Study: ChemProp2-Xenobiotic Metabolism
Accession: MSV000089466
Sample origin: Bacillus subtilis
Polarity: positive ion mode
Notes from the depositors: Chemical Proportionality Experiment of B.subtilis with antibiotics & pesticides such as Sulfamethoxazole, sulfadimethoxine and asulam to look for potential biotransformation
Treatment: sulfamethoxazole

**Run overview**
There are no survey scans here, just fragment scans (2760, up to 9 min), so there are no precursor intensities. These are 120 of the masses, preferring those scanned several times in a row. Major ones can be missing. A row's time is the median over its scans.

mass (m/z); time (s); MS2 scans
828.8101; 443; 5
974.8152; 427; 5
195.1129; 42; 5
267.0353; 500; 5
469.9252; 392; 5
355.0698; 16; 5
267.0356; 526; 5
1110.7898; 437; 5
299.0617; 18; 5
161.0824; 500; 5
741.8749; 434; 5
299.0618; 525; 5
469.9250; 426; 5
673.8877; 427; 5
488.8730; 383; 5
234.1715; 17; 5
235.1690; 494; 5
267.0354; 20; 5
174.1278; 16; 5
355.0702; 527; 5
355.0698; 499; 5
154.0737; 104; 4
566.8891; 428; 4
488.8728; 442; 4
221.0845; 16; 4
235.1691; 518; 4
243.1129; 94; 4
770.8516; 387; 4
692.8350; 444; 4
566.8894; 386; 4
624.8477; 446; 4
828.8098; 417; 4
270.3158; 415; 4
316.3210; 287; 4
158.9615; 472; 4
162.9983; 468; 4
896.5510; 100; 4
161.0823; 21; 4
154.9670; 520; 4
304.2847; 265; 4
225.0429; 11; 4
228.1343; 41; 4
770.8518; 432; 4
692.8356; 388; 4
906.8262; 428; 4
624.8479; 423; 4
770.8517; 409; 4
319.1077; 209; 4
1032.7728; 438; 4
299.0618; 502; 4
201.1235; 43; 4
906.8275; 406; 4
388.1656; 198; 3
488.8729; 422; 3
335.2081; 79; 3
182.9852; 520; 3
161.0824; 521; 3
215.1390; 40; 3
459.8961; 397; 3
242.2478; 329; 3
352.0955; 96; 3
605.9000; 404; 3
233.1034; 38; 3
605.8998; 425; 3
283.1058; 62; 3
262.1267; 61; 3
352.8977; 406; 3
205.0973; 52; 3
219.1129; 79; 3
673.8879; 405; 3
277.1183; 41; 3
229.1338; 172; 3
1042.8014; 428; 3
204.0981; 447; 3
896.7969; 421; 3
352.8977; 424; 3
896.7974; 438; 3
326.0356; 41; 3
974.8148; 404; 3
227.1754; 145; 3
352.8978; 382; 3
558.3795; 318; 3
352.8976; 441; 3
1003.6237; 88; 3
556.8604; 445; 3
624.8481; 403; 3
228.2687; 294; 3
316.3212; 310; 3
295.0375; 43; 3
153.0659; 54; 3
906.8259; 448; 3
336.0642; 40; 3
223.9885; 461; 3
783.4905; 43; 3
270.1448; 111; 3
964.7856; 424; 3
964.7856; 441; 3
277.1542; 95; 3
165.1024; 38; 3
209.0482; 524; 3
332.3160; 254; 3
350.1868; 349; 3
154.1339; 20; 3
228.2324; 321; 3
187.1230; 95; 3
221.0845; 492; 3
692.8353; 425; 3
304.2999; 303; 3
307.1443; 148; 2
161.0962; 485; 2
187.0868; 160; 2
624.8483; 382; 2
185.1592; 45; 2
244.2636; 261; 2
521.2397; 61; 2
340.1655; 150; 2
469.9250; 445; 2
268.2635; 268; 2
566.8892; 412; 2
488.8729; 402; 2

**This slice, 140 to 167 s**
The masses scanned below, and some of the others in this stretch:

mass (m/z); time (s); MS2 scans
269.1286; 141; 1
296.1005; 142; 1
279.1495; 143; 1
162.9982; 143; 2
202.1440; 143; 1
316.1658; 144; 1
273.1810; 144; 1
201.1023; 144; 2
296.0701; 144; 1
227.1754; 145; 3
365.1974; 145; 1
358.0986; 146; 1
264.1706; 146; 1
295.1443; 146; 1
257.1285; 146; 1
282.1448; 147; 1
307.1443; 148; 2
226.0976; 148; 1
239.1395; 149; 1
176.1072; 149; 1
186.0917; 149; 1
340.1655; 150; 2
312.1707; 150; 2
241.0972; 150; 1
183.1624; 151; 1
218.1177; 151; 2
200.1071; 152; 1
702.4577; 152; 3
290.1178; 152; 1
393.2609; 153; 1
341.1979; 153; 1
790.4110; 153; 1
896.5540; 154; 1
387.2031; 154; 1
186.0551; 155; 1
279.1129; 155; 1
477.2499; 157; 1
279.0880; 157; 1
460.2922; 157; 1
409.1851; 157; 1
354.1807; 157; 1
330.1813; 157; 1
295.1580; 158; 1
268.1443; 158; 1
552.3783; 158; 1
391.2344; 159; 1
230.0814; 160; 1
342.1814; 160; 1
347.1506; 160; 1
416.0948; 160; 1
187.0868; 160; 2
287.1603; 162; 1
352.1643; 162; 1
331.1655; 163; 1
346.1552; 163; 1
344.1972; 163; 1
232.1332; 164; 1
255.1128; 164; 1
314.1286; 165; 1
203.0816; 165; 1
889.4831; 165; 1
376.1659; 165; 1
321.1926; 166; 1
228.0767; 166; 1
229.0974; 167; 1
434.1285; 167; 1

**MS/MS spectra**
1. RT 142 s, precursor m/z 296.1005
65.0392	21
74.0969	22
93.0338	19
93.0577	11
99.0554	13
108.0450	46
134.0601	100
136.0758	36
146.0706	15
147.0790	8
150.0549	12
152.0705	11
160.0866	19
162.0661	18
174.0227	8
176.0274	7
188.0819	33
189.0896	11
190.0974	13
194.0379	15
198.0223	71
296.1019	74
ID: Ion formula C14H15N3NaO3+; adduct and structure open. Another ion of the same compound would help confirm this. Confidence 0.97.
Peak assignments:
- 65.0392: C5H5+
- 93.0338: C6H5O+
- 93.0577: C6H7N+•
- 99.0554: C4H7N2O+
- 108.0450: C6H6NO+
- 134.0601: C8H8NO+
- 136.0758: C8H10NO+
- 147.0790: C8H12NaO+
- 150.0549: C8H8NO2+
- 152.0705: C8H10NO2+
- 160.0866: C9H10N3+
- 162.0661: C8H8N3O+
- 188.0819: C10H10N3O+
- 190.0974: C10H12N3O+
- 296.1019: C14H15N3NaO3+ (precursor)

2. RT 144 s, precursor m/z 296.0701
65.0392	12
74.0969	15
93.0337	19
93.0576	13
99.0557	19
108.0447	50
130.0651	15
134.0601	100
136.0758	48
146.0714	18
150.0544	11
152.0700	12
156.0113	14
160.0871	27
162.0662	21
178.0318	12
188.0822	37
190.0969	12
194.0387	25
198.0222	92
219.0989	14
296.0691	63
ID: [M+H]+, C12H13N3O4S, CC(=O)Nc1ccc(S(=O)(=O)Nc2cc(C)on2)cc1, Acetyl-sulfamethoxazole [level 2]. Class: Benzenoids / Benzene and substituted derivatives.
Peak assignments:
- 65.0392: C5H5+
- 93.0337: C6H5O+
- 93.0576: C6H7N+•
- 99.0557: C4H7N2O+ from *Nc1cc(C)on1
- 108.0447: C6H6NO+
- 134.0601: C8H8NO+ from *c1ccc(NC(C)=O)cc1
- 136.0758: C8H10NO+ from *c1ccc(NC(C)=O)cc1
- 146.0714: C8H8N3+
- 150.0544: C8H8NO2+
- 152.0700: C8H10NO2+
- 156.0113: C6H6NO2S+
- 160.0871: C9H10N3+
- 162.0662: C8H8N3O+
- 188.0822: C10H10N3O+
- 190.0969: C10H12N3O+
- 194.0387: C8H8N3OS+
- 198.0222: C8H8NO3S+ from *S(=O)(=O)c1ccc(NC(C)=O)cc1
- 296.0691: C12H14N3O4S+ (precursor)

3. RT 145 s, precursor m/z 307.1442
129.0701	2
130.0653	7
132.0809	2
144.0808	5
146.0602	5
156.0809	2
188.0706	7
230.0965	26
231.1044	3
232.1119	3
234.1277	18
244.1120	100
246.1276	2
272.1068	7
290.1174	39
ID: [M+H]+ of C19H18N2O2, probably O=C(O)C1Cc2c([nH]c3ccccc23)C(Cc2ccccc2)N1. Confidence 0.70.
Candidates for C19H18N2O2 [M+H]+, with the chance of each:
- O=C(O)C1Cc2c([nH]c3ccccc23)C(Cc2ccccc2)N1, p=70%
- other, p=30%
Peak assignments:
- 130.0653: C9H8N+ indolylmethyl (quinolinium)
- 144.0808: C10H10N+
- 146.0602: C9H8NO+
- 188.0706: C11H10NO2+
- 230.0965: C17H12N+ (loss of C2H7NO2)
- 234.1277: C17H16N+ (loss of C2H3NO2)
- 244.1120: C18H14N+ (loss of CH5NO2)
- 272.1068: C19H14NO+ (loss of H2O + NH3)
- 290.1174: C19H16NO2+ (loss of NH3)

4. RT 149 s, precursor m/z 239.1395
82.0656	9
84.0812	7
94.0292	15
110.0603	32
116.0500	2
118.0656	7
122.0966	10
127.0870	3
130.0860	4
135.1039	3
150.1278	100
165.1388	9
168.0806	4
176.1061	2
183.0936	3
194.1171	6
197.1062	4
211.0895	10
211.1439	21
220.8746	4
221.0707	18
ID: Tentative composition C12H19N2O3+. Confidence 0.59.
Peak assignments:
- 82.0656: C5H8N+
- 84.0812: C5H10N+
- 94.0292: C5H4NO+
- 110.0603: C6H8NO+
- 118.0656: C8H8N+
- 122.0966: C8H12N+
- 130.0860: C6H12NO2+
- 150.1278: C10H16N+ (loss of C2H3NO3)
- 165.1388: C10H17N2+ (loss of C2H2O3)
- 194.1171: C11H16NO2+ (loss of CH3NO)
- 211.1439: C11H19N2O2+ (loss of CO)

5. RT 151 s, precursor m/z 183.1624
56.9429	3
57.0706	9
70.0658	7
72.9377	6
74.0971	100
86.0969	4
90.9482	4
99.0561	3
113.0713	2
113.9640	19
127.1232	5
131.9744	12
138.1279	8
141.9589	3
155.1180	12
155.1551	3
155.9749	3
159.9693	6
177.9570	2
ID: Fragments with one fitting formula: 138.1279 C9H16N+.

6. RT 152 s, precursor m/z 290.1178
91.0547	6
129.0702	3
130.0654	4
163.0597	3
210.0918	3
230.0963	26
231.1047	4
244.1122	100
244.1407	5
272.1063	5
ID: Elutes with scan 3, and together they fit one molecule, C19H18N2O2, as [M+H]+ there and [M+H-NH3]+ here. The ion is then C19H16NO2+.
Peak assignments:
- 91.0547: C7H7+
- 130.0654: C9H8N+
- 230.0963: C17H12N+ (loss of C2H4O2)
- 244.1122: C18H14N+ (loss of CH2O2)

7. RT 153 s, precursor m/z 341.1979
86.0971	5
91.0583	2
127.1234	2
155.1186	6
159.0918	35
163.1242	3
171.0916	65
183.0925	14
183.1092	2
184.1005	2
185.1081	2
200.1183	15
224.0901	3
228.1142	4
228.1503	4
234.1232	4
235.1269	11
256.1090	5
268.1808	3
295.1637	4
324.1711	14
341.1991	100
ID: Likely formula C19H24N4O2 ([M+H]+, ion C19H25N4O2+). Confidence 0.85.
Peak assignments:
- 86.0971: C5H12N+
- 155.1186: C8H15N2O+
- 159.0918: C10H11N2+
- 163.1242: C10H15N2+
- 171.0916: C11H11N2+
- 183.0925: C12H11N2+
- 200.1183: C12H14N3+
- 228.1142: C13H14N3O+
- 228.1503: C14H18N3+
- 234.1232: C12H16N3O2+
- 256.1090: C14H14N3O2+ (loss of C5H11N)
- 268.1808: C17H22N3+ (loss of C2H3NO2)
- 324.1711: C19H22N3O2+ (loss of NH3)
- 341.1991: C19H25N4O2+ (precursor)

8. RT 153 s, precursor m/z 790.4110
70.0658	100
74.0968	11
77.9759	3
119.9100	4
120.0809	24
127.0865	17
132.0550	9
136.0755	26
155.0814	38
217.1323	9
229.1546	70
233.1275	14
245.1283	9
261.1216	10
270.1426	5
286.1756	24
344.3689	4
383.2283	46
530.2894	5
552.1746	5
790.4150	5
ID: [M+H]+ of C41H55N7O9; a weak lead is CCC(C)C(NC(=O)C1CCCN1C(=O)CNC(=O)C1CCCN1C(=O)C(Cc1ccccc1)NC(=O)C1CCCN1C(=O)C(N)Cc1ccc(O)cc1)C(=O)O or something close to it. Confidence 0.69.
Peak assignments:
- 70.0658: C4H8N+
- 74.0968: C4H12N+
- 120.0809: C8H10N+
- 127.0865: C6H11N2O+
- 132.0550: C7H6N3+
- 136.0755: C8H10NO+
- 155.0814: C7H11N2O2+
- 229.1546: C11H21N2O3+
- 233.1275: C11H15N5O+•
- 245.1283: C14H17N2O2+
- 286.1756: C11H22N6O3+•
- 383.2283: C17H35O9+
- 530.2894: C29H36N7O3+
- 552.1746: C26H26N5O9+
- 790.4150: C41H56N7O9+ (precursor)

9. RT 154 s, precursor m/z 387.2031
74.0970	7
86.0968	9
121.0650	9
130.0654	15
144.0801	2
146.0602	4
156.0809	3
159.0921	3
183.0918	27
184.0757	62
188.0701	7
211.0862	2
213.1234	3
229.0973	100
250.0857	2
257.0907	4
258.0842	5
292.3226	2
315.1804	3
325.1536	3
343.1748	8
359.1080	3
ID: Formula candidates: C20H27N4O4+ 0.53. The first would be C20H26N4O4 as [M+H]+. If C20H27N4O4+: fragments: 229.0973 C13H13N2O2+, 188.0701 C11H10NO2+, 184.0757 C12H10NO+, 183.0918 C12H11N2+, 146.0602 C9H8NO+, 130.0654 C9H8N+, 121.0650 C8H9O+, 86.0968 C5H12N+, 74.0970 C4H12N+.

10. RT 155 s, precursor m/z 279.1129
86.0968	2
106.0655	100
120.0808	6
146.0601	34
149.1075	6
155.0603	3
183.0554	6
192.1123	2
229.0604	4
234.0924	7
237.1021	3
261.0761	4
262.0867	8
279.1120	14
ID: Likely formula C17H14N2O2 ([M+H]+, ion C17H15N2O2+). Confidence 0.82.
Peak assignments:
- 106.0655: C7H8N+
- 120.0808: C8H10N+
- 146.0601: C9H8NO+
- 183.0554: C11H7N2O+ (loss of C6H8O)
- 234.0924: C16H12NO+ (loss of CH3NO)
- 262.0867: C17H12NO2+ (loss of NH3)
- 279.1120: C17H15N2O2+ (precursor)

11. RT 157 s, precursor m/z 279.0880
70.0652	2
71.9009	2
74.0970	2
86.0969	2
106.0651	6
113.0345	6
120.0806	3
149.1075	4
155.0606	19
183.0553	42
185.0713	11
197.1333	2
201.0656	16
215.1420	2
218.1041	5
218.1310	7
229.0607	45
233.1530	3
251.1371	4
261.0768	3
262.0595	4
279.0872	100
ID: Likely formula C15H10N4O2 ([M+H]+, ion C15H11N4O2+). Confidence 0.98.
Candidates for C15H10N4O2 [M+H]+, with the chance of each:
- O=C(c1cnc[nH]1)c1nccc2c1[nH]c1ccc(O)cc12 (in silico), p=16%
- O=C(c1cnc[nH]1)c1nc(O)cc2c1[nH]c1ccccc12 (in silico), p=3%
- other, p=81%
Peak assignments:
- 113.0345: C4H5N2O2+
- 155.0606: C10H7N2+
- 183.0553: C11H7N2O+ (loss of C4H4N2O)
- 185.0713: C11H9N2O+ (loss of C4H2N2O)
- 201.0656: C11H9N2O2+ (loss of C4H2N2)
- 261.0768: C15H9N4O+ (loss of H2O)
- 279.0872: C15H11N4O2+ (precursor)

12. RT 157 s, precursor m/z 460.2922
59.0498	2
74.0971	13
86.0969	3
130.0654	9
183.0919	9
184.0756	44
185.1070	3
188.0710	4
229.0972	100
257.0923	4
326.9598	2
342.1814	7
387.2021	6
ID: Fragments with one fitting formula: 130.0654 C9H8N+.

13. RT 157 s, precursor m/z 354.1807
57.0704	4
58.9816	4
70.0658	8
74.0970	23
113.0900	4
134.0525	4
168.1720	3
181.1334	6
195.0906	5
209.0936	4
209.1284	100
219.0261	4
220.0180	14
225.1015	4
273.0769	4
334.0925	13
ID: Likely formula C20H23N3O3 ([M+H]+, ion C20H24N3O3+). Confidence 0.88. Likely class: Harmala alkaloids. A better scan would help confirm this.
Candidates for C20H23N3O3 [M+H]+, with the chance of each:
- CC(C)CC(NC(=O)CCc1nccc2c1[nH]c1ccccc12)C(=O)O (in silico), p=11%
- CCC(C)C(NC(=O)CCc1nccc2c1[nH]c1ccccc12)C(=O)O (in silico), p=6%
- other, p=83%
Peak assignments:
- 70.0658: C4H8N+
- 74.0970: C4H12N+
- 181.1334: C10H17N2O+
- 209.1284: C11H17N2O2+

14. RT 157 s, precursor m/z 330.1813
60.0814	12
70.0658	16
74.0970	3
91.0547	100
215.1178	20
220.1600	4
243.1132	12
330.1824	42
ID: Tentative composition C18H24N3O3+. Confidence 0.84.
Peak assignments:
- 60.0814: C3H10N+
- 70.0658: C4H8N+
- 91.0547: C7H7+
- 215.1178: C13H15N2O+
- 243.1132: C14H15N2O2+ (loss of C4H9NO)
- 330.1824: C18H24N3O3+ (precursor)

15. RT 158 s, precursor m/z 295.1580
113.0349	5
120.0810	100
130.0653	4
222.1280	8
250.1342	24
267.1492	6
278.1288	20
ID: Formula candidates: C14H23N4OS+ 0.17; C16H24ClN2O+ 0.15. Fragments with one fitting formula: 120.0810 C8H10N+. Possible markers: 120.0810 (phenylalanine immonium).

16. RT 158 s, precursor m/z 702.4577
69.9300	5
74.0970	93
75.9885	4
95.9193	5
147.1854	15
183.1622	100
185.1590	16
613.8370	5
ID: Formula candidates: C40H64NO9+ 0.37. Fragments with one fitting formula: 74.0970 C4H12N+.

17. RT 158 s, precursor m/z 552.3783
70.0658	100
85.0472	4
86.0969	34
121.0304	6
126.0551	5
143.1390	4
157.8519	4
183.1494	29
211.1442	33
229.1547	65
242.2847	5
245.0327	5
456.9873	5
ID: Likely formula C28H49N5O6 ([M+H]+, ion C28H50N5O6+). Confidence 0.98. Likely class: Carboxylic acids and derivatives.
Candidates for C28H49N5O6 [M+H]+, with the chance of each:
- CC(C)CC(N)C(=O)N1CCCC1C(=O)NC(CC(C)C)C(=O)N1CCCC1C(=O)NC(CC(C)C)C(=O)O, p=22%
- CCC(C)C(N)C(=O)N1CCCC1C(=O)NC(C(=O)N1CCCC1C(=O)NC(C(=O)O)C(C)CC)C(C)CC (in silico), p=14%
- other, p=64%
Peak assignments:
- 70.0658: C4H8N+
- 86.0969: C5H12N+
- 126.0551: C6H8NO2+
- 183.1494: C10H19N2O+
- 211.1442: C11H19N2O2+
- 229.1547: C11H21N2O3+
- 242.2847: C16H36N+

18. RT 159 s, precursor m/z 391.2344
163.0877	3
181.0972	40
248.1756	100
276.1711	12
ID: Formula candidates: C20H31N4O4+ 0.56. The first would be C20H30N4O4 as [M+H]+. If C20H31N4O4+: assigned product ions: 276.1711 C15H22N3O2+, 248.1756 C14H22N3O+, 181.0972 C9H13N2O2+.

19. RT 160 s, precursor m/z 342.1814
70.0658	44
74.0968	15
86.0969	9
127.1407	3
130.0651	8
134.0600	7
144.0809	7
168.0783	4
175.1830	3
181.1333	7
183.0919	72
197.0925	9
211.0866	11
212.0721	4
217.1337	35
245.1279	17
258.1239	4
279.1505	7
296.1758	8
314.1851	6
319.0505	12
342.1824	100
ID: Likely formula C19H23N3O3 ([M+H]+, ion C19H24N3O3+). Confidence 0.80.
Peak assignments:
- 70.0658: C4H8N+
- 74.0968: C4H12N+
- 86.0969: C5H12N+
- 130.0651: C9H8N+
- 134.0600: C8H8NO+
- 144.0809: C10H10N+
- 181.1333: C10H17N2O+
- 183.0919: C12H11N2+
- 197.0925: C9H13N2O3+
- 211.0866: C13H11N2O+
- 217.1337: C13H17N2O+
- 245.1279: C14H17N2O2+ (loss of C5H7NO)
- 258.1239: C14H16N3O2+ (loss of C5H8O)
- 279.1505: C18H19N2O+ (loss of CH5NO2)
- 296.1758: C18H22N3O+ (loss of CH2O2)
- 342.1824: C19H24N3O3+ (precursor)

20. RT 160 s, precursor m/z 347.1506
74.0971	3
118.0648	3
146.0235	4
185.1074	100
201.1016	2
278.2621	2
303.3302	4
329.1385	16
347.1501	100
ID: Tentative composition C20H19N4O2+. Confidence 0.78.
Peak assignments:
- 185.1074: C12H13N2+
- 347.1501: C20H19N4O2+ (precursor)

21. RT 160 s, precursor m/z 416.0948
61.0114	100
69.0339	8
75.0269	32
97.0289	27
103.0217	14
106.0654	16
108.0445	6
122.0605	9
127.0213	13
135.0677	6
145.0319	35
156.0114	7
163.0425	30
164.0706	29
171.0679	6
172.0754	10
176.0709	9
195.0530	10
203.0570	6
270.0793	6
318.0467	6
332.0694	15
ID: Likely formula C16H21N3O6S2 ([M+H]+, ion C16H22N3O6S2+). Confidence 0.86.
Candidates for C16H21N3O6S2 [M+H]+, with the chance of each:
- CSCC1OC(Nc2ccc(S(=O)(=O)Nc3cc(C)on3)cc2)C(O)C1O (in silico), p=17%
- other, p=83%
Peak assignments:
- 61.0114: C2H5S+
- 69.0339: C4H5O+
- 75.0269: C3H7S+
- 97.0289: C5H5O2+
- 103.0217: C4H7OS+
- 106.0654: C7H8N+
- 108.0445: C6H6NO+
- 122.0605: C7H8NO+
- 127.0213: C6H7OS+
- 145.0319: C6H9O2S+
- 156.0114: C6H6NO2S+
- 163.0425: C6H11O3S+
- 164.0706: C9H10NO2+
- 172.0754: C11H10NO+
- 176.0709: C10H10NO2+
- 203.0570: C9H15OS2+
- 270.0793: C12H16NO4S+
- 318.0467: C12H16NO5S2+ (loss of C4H6N2O)

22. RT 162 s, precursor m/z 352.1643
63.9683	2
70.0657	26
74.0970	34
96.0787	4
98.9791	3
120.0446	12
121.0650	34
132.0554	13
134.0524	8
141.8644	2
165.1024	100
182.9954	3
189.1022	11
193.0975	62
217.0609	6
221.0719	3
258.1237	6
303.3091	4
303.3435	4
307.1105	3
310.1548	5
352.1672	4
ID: Fragments with one fitting formula: 165.1024 C9H13N2O+, 121.0650 C8H9O+, 74.0970 C4H12N+, 70.0657 C4H8N+. Possible markers: 70.0657 (proline immonium).

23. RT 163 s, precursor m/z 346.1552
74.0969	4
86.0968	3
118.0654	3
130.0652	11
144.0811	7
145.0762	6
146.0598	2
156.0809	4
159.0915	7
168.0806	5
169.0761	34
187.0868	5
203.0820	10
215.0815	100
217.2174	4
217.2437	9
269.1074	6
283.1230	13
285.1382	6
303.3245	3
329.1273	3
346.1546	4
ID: [M+H]+ of C21H19N3O2; best candidate, uncertain: O=C(O)C1Cc2c([nH]c3ccccc23)C(Cc2c[nH]c3ccccc23)N1. Confidence 0.64. Likely class: Harmala alkaloids.
Candidates for C21H19N3O2 [M+H]+, with the chance of each:
- O=C(O)C1Cc2c([nH]c3ccccc23)C(Cc2c[nH]c3ccccc23)N1, p=64%
- O=C(O)C1Cc2c([nH]c3ccccc23)C(Cc2cc3ccccc3[nH]2)N1, p=4%
- other, p=32%
Peak assignments:
- 130.0652: C9H8N+
- 144.0811: C10H10N+
- 145.0762: C9H9N2+
- 159.0915: C10H11N2+
- 168.0806: C12H10N+
- 169.0761: C11H9N2+
- 187.0868: C11H11N2O+
- 203.0820: C11H11N2O2+
- 215.0815: C12H11N2O2+
- 269.1074: C19H13N2+ (loss of C2H7NO2)
- 283.1230: C20H15N2+ (loss of CH5NO2)
- 285.1382: C20H17N2+ (loss of CH3NO2)
- 346.1546: C21H20N3O2+ (precursor)

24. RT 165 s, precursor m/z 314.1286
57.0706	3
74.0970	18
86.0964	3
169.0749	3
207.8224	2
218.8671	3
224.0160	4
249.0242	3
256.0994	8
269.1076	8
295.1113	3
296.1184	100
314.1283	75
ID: Likely formula C20H15N3O ([M+H]+, ion C20H16N3O+). Confidence 0.91.
Peak assignments:
- 269.1076: C19H13N2+ (loss of CH3NO)
- 296.1184: C20H14N3+ (loss of H2O)
- 314.1283: C20H16N3O+ (precursor)

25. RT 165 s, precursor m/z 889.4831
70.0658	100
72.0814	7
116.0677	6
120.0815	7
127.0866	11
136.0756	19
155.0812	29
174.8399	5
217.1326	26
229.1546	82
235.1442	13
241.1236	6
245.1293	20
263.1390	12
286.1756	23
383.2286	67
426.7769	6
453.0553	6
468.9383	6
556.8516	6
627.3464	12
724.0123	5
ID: [M+H]+ of C46H64N8O10; a weak lead is CCC(C)C(NC(=O)C1CCCN1C(=O)CNC(=O)C1CCCN1C(=O)C(Cc1ccccc1)NC(=O)C1CCCN1C(=O)C(Cc1ccc(O)cc1)NC(=O)C(N)C(C)C)C(=O)O or something close to it. Confidence 0.52. Likely class: Carboxylic acids and derivatives.
Candidates for C46H64N8O10 [M+H]+, with the chance of each:
- CCC(C)C(NC(=O)C1CCCN1C(=O)CNC(=O)C1CCCN1C(=O)C(Cc1ccccc1)NC(=O)C1CCCN1C(=O)C(Cc1ccc(O)cc1)NC(=O)C(N)C(C)C)C(=O)O, p=23%
- CCC(C)C(NC(=O)C1CCCN1C(=O)CNC(=O)C1CCCN1C(=O)C(Cc1ccccc1)NC(=O)C1CCCN1C(=O)C(NC(=O)C(N)Cc1ccc(O)cc1)C(C)C)C(=O)O (in silico), p=3%
- other, p=74%
Peak assignments:
- 70.0658: C4H8N+
- 72.0814: C4H10N+
- 120.0815: C8H10N+
- 127.0866: C6H11N2O+
- 136.0756: C8H10NO+
- 155.0812: C7H11N2O2+
- 217.1326: C11H15N5+•
- 229.1546: C11H21N2O3+
- 235.1442: C13H19N2O2+
- 241.1236: C16H17O2+
- 245.1293: C14H17N2O2+
- 263.1390: C14H19N2O3+
- 286.1756: C11H22N6O3+•

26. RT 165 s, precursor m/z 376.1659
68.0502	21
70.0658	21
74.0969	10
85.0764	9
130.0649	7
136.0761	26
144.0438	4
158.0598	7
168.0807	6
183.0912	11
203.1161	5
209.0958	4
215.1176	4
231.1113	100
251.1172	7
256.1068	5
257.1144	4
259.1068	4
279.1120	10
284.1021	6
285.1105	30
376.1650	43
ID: Fragments with one fitting formula: 136.0761 C8H10NO+, 130.0649 C9H8N+, 85.0764 C4H9N2+, 74.0969 C4H12N+. Possible markers: 136.0761 (tyrosine immonium).

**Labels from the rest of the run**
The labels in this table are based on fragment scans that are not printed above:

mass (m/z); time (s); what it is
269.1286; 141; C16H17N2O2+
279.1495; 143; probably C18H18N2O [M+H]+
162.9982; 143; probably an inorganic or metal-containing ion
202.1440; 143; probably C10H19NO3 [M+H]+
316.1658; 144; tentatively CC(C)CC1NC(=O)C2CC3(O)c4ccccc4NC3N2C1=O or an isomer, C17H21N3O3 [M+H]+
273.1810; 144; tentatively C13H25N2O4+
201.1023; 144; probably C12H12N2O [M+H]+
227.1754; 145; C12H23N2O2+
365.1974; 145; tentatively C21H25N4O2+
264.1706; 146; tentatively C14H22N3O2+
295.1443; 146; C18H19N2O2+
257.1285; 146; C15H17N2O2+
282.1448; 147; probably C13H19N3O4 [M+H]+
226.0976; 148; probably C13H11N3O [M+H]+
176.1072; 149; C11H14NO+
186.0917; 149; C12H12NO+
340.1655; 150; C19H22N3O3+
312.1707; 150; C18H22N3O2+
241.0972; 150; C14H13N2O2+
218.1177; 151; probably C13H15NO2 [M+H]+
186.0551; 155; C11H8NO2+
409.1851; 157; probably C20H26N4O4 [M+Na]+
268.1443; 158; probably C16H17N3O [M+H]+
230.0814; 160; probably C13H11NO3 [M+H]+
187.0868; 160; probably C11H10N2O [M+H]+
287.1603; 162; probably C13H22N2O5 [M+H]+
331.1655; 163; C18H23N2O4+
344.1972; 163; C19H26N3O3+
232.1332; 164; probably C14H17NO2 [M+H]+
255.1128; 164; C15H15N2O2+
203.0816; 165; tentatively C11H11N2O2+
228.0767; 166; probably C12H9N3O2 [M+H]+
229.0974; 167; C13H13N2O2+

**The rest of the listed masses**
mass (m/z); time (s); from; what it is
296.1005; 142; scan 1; probably C14H15N3NaO3+
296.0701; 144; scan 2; putatively Acetyl-sulfamethoxazole, C12H13N3O4S [M+H]+
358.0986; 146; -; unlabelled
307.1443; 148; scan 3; likely O=C(O)C1Cc2c([nH]c3ccccc23)C(Cc2ccccc2)N1, C19H18N2O2 [M+H]+
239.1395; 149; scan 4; tentatively C12H19N2O3+
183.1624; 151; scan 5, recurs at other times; unlabelled (perhaps background, or a peak's tail)
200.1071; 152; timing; probably [M+H-H2O]+ of the molecule that gives 218.1177 (C13H15NO2)
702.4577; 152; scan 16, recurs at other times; unlabelled (perhaps background, or a peak's tail)
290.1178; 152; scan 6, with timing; probably [M+H-NH3]+ of the molecule that gives 307.1443 (likely O=C(O)C1Cc2c([nH]c3ccccc23)C(Cc2ccccc2)N1)
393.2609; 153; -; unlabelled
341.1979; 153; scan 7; probably C19H24N4O2 [M+H]+
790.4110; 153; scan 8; tentatively CCC(C)C(NC(=O)C1CCCN1C(=O)CNC(=O)C1CCCN1C(=O)C(Cc1ccccc1)NC(=O)C1CCCN1C(=O)C(N)Cc1ccc(O)cc1)C(=O)O or an isomer, C41H55N7O9 [M+H]+
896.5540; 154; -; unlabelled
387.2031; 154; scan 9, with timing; probably [M+H]+ of the molecule that gives 409.1851 (C20H26N4O4)
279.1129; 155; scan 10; probably C17H14N2O2 [M+H]+
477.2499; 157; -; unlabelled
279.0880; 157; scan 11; probably C15H10N4O2 [M+H]+
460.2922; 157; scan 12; unlabelled
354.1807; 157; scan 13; probably C20H23N3O3 [M+H]+
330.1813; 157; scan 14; tentatively C18H24N3O3+
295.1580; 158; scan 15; unlabelled
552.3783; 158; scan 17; probably C28H49N5O6 [M+H]+
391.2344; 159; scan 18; unlabelled
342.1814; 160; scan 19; probably C19H23N3O3 [M+H]+
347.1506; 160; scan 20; tentatively C20H19N4O2+
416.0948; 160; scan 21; probably C16H21N3O6S2 [M+H]+
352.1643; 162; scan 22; unlabelled
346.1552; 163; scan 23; tentatively O=C(O)C1Cc2c([nH]c3ccccc23)C(Cc2c[nH]c3ccccc23)N1, C21H19N3O2 [M+H]+
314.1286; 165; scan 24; probably C20H15N3O [M+H]+
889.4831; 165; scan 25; tentatively CCC(C)C(NC(=O)C1CCCN1C(=O)CNC(=O)C1CCCN1C(=O)C(Cc1ccccc1)NC(=O)C1CCCN1C(=O)C(Cc1ccc(O)cc1)NC(=O)C(N)C(C)C)C(=O)O or an isomer, C46H64N8O10 [M+H]+
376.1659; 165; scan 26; unlabelled
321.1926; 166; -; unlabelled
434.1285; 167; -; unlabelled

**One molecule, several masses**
- At 148 s, 2 masses probably come from one molecule, likely O=C(O)C1Cc2c([nH]c3ccccc23)C(Cc2ccccc2)N1 (C19H18N2O2): 307.1443 [M+H]+ and 290.1178 [M+H-NH3]+.
- At 151 s, 2 masses probably come from one molecule, C13H15NO2: 218.1177 [M+H]+ and 200.1071 [M+H-H2O]+.
- At 157 s, 2 masses probably come from one molecule, C20H26N4O4: 409.1851 [M+Na]+ and 387.2031 [M+H]+.